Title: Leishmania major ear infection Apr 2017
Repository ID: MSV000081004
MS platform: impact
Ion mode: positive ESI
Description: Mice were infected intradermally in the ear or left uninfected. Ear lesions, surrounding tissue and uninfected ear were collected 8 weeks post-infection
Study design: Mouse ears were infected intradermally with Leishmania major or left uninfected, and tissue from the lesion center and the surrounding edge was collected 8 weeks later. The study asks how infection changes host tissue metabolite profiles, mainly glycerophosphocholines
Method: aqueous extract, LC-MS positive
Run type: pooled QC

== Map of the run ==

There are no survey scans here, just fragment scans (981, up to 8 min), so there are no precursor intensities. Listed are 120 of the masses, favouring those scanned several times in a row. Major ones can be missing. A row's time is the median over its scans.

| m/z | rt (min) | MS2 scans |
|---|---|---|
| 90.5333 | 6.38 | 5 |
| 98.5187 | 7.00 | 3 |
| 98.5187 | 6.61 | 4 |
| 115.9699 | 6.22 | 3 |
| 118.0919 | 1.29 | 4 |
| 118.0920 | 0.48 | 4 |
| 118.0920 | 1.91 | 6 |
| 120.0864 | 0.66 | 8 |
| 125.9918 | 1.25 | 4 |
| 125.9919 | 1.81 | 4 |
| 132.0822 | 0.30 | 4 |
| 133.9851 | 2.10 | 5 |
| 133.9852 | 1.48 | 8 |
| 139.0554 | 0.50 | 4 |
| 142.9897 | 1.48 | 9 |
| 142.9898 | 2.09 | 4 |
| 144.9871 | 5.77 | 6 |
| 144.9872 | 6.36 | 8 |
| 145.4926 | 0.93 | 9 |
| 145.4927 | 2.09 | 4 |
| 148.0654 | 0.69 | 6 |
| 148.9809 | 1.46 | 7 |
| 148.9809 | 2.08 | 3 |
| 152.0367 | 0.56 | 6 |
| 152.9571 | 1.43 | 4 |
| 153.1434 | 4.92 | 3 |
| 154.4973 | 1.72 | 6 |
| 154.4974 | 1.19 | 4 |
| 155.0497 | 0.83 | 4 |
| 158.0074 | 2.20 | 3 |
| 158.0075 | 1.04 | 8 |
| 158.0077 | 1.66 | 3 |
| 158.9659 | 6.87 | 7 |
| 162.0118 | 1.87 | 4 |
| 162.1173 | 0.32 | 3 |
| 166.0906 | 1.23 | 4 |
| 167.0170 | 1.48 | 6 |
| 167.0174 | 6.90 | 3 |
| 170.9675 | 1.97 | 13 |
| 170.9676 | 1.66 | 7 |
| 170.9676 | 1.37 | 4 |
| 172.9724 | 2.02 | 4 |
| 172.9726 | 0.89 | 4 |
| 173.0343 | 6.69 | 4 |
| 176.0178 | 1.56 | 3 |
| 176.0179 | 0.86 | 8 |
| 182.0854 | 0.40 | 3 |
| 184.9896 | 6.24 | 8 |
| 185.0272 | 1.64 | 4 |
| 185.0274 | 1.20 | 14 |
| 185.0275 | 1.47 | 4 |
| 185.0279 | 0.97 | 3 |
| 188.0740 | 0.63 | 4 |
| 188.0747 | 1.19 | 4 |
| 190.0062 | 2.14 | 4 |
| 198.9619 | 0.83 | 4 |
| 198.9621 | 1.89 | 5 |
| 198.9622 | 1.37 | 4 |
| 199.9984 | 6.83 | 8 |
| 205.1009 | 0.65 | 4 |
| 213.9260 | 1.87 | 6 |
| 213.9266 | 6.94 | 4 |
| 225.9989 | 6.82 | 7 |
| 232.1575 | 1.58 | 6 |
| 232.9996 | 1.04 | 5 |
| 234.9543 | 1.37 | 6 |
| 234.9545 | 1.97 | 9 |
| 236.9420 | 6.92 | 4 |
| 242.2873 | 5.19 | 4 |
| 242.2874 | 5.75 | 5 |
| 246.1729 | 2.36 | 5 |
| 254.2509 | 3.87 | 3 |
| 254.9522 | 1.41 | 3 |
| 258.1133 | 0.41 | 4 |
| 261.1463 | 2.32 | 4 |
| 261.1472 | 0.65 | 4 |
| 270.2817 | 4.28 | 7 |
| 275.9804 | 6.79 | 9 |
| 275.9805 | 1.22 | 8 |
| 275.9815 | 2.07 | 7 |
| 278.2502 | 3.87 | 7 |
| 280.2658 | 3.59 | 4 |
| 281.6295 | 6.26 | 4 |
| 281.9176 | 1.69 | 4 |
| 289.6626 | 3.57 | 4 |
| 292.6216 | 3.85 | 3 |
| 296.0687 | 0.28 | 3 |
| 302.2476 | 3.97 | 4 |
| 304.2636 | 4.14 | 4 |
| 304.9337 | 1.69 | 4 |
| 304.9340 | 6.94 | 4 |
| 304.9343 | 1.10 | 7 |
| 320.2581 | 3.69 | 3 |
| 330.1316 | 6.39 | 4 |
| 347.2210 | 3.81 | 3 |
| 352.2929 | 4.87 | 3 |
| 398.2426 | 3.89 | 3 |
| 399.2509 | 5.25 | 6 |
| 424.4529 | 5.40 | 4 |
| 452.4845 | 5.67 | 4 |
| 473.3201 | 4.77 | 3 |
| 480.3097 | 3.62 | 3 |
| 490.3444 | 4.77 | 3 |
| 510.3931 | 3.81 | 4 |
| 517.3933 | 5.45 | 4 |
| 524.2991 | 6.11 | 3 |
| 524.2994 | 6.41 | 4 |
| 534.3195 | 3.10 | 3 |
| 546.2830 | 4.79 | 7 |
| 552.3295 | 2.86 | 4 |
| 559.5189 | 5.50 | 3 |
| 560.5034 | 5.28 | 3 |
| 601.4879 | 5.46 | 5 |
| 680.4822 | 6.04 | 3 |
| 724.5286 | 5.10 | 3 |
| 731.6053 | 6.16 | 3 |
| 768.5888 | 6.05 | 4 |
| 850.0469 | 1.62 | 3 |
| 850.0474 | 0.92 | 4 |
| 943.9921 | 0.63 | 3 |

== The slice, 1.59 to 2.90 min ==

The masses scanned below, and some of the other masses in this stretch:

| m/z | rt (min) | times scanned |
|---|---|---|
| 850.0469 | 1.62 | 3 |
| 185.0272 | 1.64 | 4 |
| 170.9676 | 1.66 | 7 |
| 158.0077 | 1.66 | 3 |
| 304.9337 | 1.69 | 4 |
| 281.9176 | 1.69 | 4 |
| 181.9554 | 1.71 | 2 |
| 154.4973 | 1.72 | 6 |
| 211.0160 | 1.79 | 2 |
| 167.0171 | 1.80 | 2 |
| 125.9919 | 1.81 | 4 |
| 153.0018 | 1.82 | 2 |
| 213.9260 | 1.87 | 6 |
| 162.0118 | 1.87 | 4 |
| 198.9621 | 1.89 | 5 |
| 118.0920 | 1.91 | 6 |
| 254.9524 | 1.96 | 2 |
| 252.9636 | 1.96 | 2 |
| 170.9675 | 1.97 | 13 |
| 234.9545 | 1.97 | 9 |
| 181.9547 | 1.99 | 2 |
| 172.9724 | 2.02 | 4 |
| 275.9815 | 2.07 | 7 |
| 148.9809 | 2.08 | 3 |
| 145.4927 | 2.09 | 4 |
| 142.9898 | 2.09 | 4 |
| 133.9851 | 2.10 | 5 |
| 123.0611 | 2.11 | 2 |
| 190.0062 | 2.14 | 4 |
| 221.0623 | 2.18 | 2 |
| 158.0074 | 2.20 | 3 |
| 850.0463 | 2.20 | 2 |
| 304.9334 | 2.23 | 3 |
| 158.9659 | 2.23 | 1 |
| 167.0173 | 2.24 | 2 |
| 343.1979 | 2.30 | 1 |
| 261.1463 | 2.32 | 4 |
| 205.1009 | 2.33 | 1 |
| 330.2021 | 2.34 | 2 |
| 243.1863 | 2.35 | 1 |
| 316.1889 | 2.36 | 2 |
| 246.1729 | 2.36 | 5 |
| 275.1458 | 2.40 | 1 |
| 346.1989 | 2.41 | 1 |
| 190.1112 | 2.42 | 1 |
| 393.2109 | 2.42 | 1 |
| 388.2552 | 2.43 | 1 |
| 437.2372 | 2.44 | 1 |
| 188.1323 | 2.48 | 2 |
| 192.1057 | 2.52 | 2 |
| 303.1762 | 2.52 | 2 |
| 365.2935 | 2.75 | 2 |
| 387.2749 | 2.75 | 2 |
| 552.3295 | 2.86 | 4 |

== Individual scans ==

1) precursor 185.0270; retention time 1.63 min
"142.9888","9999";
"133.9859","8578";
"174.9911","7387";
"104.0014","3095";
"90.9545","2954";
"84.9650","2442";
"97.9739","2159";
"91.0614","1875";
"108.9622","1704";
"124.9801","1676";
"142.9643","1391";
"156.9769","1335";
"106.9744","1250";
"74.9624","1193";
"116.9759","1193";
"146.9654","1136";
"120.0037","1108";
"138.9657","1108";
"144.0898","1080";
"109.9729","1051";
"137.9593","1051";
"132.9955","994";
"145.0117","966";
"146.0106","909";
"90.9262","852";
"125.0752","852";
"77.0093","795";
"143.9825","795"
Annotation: Reads as inorganic or metal-containing ion. This scan alone may not settle the call.

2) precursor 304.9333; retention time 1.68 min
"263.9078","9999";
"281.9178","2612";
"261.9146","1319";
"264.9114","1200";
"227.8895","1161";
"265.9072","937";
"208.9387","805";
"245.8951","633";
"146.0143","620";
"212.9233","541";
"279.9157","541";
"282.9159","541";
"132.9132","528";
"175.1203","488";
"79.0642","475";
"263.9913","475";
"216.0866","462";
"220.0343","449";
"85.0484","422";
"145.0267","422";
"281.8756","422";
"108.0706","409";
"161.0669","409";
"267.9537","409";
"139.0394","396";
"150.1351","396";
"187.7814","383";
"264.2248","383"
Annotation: Reads as inorganic or metal-containing ion. This scan alone may not settle the call.

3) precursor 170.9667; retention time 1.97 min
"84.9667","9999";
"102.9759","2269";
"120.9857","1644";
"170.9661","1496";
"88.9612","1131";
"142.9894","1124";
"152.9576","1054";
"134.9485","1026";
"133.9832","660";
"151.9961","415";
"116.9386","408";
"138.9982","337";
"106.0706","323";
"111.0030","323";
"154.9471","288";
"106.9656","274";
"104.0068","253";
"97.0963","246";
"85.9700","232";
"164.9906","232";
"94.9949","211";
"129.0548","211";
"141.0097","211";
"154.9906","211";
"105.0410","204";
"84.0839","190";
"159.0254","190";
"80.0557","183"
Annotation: Reads as inorganic or metal-containing ion.

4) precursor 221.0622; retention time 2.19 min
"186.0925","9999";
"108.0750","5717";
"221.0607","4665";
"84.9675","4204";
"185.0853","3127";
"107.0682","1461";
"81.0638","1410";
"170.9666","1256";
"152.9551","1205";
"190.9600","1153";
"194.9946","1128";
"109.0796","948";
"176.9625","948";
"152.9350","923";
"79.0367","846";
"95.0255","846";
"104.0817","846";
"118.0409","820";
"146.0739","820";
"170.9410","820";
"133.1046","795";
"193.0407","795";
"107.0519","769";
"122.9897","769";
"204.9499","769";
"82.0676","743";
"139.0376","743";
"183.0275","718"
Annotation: Ion formula probably C9H15Cl2N2+. This scan alone may not settle the call.

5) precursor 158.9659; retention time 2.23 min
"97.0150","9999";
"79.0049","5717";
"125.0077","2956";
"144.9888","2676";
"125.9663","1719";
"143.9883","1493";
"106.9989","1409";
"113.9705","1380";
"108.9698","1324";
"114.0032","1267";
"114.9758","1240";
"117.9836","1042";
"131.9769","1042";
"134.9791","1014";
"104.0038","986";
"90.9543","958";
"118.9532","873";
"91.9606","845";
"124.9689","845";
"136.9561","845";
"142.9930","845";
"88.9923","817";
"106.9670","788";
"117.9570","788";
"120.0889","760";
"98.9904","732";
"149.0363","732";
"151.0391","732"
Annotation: Reads as salt cluster ion. This scan alone may not settle the call.

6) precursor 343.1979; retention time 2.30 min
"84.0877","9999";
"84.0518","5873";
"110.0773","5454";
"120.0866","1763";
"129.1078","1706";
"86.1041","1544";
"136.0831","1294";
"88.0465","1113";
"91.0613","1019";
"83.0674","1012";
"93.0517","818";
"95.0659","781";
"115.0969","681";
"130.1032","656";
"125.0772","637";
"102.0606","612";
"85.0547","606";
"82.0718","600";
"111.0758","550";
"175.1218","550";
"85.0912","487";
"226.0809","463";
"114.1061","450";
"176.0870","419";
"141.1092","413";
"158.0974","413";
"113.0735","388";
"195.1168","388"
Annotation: Ion formula probably C15H27N4O5+. This spectrum alone may not be enough to confirm it. Some main peaks are unassigned, so the spectrum may be mixed.

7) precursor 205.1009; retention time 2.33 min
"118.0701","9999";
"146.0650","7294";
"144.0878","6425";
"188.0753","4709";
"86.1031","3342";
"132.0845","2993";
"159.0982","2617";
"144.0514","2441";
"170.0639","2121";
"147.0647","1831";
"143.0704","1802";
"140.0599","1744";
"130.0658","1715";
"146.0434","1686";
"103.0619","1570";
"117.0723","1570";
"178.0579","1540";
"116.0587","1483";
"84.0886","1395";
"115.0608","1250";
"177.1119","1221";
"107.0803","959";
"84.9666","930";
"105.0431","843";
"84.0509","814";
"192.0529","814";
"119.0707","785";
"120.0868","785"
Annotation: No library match. No formula scored well. Precursor loses NH3 to 188.0753, H2O + NH3 to 170.0639.

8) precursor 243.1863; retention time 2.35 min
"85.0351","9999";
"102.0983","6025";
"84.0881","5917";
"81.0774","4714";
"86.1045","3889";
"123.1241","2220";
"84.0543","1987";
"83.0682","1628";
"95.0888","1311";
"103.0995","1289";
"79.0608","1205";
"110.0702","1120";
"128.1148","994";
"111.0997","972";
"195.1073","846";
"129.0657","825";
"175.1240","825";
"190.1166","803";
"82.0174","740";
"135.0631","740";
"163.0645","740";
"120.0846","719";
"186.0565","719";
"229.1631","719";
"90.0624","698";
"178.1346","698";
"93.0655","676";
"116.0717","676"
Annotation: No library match. No formula scored well.

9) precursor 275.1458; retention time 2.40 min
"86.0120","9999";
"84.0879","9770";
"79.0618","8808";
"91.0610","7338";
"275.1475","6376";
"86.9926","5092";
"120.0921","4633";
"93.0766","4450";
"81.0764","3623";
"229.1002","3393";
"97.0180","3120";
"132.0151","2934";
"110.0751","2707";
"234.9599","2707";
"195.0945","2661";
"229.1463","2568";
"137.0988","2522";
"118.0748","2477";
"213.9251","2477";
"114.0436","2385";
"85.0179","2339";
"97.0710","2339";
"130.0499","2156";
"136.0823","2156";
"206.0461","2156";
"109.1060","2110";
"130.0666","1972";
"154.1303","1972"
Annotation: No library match. No formula scored well.

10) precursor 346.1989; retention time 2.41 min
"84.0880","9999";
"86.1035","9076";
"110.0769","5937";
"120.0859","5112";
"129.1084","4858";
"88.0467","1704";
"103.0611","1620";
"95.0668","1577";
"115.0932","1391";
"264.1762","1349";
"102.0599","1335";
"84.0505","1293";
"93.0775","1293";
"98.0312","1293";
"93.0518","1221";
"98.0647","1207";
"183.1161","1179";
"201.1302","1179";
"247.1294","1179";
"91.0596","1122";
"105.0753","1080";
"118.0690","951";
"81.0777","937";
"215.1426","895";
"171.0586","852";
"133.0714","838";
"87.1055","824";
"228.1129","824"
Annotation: Ion formula probably C18H29NNaO4+. This ion alone may not settle the call. Some main peaks are unassigned, so the spectrum may be mixed.

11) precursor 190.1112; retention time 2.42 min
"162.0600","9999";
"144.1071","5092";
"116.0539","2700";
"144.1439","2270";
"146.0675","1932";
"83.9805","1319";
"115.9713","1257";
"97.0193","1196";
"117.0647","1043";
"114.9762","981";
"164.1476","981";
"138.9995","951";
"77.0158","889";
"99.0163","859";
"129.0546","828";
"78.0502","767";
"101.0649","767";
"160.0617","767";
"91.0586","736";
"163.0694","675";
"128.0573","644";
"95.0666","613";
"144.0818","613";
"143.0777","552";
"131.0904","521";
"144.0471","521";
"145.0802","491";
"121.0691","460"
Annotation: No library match. No formula scored well. Precursor loses CH2O2 to 144.1071.

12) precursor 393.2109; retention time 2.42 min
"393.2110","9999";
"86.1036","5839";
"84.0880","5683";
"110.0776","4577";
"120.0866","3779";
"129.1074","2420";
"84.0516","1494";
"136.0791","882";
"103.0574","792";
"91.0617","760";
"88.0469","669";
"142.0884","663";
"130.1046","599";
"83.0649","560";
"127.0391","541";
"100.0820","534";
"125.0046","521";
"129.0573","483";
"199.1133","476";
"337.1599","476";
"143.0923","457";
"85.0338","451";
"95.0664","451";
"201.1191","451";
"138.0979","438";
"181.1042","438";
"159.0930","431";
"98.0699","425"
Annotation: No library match. No formula scored well.

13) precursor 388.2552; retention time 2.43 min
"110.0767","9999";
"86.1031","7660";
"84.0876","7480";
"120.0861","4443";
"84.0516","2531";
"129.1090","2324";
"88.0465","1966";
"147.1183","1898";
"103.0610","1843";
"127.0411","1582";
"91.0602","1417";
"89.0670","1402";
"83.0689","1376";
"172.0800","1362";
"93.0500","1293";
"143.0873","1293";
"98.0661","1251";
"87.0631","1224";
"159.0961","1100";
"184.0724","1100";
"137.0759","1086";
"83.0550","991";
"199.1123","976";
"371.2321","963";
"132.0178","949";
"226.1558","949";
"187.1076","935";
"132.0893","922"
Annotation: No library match. No formula scored well.

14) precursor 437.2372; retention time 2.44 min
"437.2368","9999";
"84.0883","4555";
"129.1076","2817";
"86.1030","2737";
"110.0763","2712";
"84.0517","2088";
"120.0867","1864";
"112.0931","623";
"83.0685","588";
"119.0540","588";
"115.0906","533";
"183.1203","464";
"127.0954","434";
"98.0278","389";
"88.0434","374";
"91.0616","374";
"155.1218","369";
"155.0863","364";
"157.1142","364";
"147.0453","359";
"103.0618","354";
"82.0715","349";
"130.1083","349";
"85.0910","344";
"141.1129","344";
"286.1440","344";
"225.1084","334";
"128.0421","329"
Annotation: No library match. No formula scored well.

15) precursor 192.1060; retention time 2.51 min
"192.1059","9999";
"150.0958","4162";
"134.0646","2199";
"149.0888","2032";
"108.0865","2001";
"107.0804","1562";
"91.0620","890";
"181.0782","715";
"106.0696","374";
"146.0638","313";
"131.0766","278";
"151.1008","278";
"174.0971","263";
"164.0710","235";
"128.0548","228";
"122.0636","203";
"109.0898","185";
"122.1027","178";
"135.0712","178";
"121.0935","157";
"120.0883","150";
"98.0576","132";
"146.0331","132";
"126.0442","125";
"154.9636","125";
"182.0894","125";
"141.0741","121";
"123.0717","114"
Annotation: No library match. Formula candidates: C8H18NO2S+, score 0.54. Top candidate: [M+H]+ of C8H17NO2S. Assuming C8H18NO2S+: peaks explained: 150.0958 C6H16NOS+, 134.0646 C5H12NOS+, 106.0696 C4H12NS+. Precursor loses C2H2O to 150.0958.

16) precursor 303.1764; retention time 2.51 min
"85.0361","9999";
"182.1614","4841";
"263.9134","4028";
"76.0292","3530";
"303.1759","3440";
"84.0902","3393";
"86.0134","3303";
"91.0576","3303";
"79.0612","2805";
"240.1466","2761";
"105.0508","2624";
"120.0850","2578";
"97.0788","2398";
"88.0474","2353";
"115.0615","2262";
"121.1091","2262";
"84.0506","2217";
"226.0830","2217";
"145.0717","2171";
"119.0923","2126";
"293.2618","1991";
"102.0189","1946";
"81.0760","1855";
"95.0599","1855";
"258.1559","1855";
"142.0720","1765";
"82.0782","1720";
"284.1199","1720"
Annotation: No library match. No formula scored well. Precursor loses CH3NO to 258.1559.

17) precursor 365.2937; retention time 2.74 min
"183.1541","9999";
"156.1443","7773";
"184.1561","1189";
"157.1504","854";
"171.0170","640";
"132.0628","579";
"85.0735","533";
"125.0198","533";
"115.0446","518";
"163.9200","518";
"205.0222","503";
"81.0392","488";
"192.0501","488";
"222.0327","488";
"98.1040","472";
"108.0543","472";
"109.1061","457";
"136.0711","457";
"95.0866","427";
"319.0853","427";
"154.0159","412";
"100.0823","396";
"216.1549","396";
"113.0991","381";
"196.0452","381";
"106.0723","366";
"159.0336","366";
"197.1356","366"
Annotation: Ion formula probably C20H37N4O2+. This ion alone may not settle the call. Some main peaks are unassigned, so the spectrum may be mixed.

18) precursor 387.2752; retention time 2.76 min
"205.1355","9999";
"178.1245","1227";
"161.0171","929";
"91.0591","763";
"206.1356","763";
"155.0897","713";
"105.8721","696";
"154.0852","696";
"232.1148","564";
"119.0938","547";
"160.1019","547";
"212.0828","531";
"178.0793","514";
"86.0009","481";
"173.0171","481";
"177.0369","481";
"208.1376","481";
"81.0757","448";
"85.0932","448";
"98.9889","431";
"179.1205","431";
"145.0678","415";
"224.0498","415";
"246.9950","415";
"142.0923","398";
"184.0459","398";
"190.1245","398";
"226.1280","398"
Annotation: Ion formula probably C20H36N4NaO2+. This scan alone may not settle the call.

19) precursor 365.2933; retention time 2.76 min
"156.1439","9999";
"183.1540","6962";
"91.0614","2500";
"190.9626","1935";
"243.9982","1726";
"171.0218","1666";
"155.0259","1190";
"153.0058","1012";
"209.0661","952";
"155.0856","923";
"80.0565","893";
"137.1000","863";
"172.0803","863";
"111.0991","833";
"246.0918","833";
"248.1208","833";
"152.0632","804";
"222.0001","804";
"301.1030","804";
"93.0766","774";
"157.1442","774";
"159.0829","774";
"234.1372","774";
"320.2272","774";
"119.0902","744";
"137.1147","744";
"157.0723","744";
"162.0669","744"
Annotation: Ion formula probably C20H37N4O2+. This ion alone may not settle the call. Some main peaks are unassigned, so the spectrum may be mixed.

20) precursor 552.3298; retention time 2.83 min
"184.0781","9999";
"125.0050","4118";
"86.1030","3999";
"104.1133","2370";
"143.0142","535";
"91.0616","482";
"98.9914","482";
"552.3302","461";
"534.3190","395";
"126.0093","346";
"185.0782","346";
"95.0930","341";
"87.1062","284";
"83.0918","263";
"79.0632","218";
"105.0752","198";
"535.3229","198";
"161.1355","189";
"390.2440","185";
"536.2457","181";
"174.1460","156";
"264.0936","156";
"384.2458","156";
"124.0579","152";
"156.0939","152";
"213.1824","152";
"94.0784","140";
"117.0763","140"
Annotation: Ion formula probably C26H51NO9P+. Some main peaks are unassigned, so the spectrum may be mixed.

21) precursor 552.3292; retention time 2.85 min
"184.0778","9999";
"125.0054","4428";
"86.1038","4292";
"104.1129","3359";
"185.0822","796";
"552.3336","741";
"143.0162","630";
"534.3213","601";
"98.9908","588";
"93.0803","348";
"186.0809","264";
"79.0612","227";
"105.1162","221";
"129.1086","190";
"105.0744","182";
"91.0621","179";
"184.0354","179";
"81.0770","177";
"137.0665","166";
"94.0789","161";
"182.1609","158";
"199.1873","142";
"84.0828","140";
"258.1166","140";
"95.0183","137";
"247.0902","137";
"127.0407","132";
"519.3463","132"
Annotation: Fragment formulas: 534.3213 C26H49NO8P+, 184.0778 C12H10NO+. Ion formula C26H51NO9P+; adduct and structure open. Some main peaks are unassigned, so the spectrum may be mixed.

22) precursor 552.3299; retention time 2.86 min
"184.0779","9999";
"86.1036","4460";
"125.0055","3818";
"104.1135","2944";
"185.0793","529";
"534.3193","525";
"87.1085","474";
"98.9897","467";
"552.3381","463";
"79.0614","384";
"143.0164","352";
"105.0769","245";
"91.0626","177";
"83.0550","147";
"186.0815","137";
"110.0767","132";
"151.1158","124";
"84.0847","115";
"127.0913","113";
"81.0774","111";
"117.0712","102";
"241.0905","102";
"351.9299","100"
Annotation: Peaks explained: 534.3193 C26H49NO8P+, 184.0779 C12H10NO+. Ion formula probably C26H51NO9P+. Some main peaks are unassigned, so the spectrum may be mixed.

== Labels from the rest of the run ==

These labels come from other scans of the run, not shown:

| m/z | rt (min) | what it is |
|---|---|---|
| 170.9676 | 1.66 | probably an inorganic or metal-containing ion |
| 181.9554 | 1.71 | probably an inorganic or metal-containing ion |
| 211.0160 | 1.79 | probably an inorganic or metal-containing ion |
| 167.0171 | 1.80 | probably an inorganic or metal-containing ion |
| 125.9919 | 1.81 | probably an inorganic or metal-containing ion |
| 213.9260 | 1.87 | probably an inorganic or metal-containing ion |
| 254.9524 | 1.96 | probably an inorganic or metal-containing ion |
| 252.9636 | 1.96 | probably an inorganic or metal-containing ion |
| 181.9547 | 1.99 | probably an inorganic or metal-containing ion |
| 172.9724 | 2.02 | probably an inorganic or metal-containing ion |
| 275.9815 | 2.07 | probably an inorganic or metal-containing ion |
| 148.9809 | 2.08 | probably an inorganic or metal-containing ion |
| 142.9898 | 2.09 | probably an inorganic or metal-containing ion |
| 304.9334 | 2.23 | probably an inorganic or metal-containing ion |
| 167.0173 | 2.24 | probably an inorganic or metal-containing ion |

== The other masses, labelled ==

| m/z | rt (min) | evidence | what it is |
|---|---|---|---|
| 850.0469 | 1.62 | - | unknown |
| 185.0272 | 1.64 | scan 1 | probably an inorganic or metal-containing ion |
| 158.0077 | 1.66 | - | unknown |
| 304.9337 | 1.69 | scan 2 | probably an inorganic or metal-containing ion |
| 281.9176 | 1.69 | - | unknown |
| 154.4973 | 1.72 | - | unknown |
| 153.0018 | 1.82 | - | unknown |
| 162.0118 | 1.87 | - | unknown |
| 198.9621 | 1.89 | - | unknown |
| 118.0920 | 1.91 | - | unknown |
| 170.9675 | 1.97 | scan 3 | probably an inorganic or metal-containing ion |
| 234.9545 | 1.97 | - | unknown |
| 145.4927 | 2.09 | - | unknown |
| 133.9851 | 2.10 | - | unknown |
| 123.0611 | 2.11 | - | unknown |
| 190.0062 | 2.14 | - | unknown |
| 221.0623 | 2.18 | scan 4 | tentatively C9H15Cl2N2+ |
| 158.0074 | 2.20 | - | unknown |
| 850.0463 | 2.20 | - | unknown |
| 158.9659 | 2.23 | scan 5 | probably a salt cluster ion |
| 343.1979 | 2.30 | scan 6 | tentatively C15H27N4O5+ (the spectrum may be mixed) |
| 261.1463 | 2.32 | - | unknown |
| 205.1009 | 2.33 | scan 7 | unknown |
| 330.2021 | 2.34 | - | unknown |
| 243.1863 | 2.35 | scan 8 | unknown |
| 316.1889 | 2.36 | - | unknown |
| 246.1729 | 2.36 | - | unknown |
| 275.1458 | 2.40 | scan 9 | unknown |
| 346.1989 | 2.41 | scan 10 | tentatively C18H29NNaO4+ (the spectrum may be mixed) |
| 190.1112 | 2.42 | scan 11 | unknown |
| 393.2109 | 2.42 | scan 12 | unknown |
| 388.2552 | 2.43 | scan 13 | unknown |
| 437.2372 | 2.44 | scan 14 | unknown |
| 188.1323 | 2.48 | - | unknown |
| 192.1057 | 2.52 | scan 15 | unknown |
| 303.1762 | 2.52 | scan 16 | unknown |
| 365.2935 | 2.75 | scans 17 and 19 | tentatively C20H37N4O2+ (the spectrum may be mixed) |
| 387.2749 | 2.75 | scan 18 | tentatively C20H36N4NaO2+ |
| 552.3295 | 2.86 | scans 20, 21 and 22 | tentatively C26H51NO9P+ (the spectrum may be mixed) |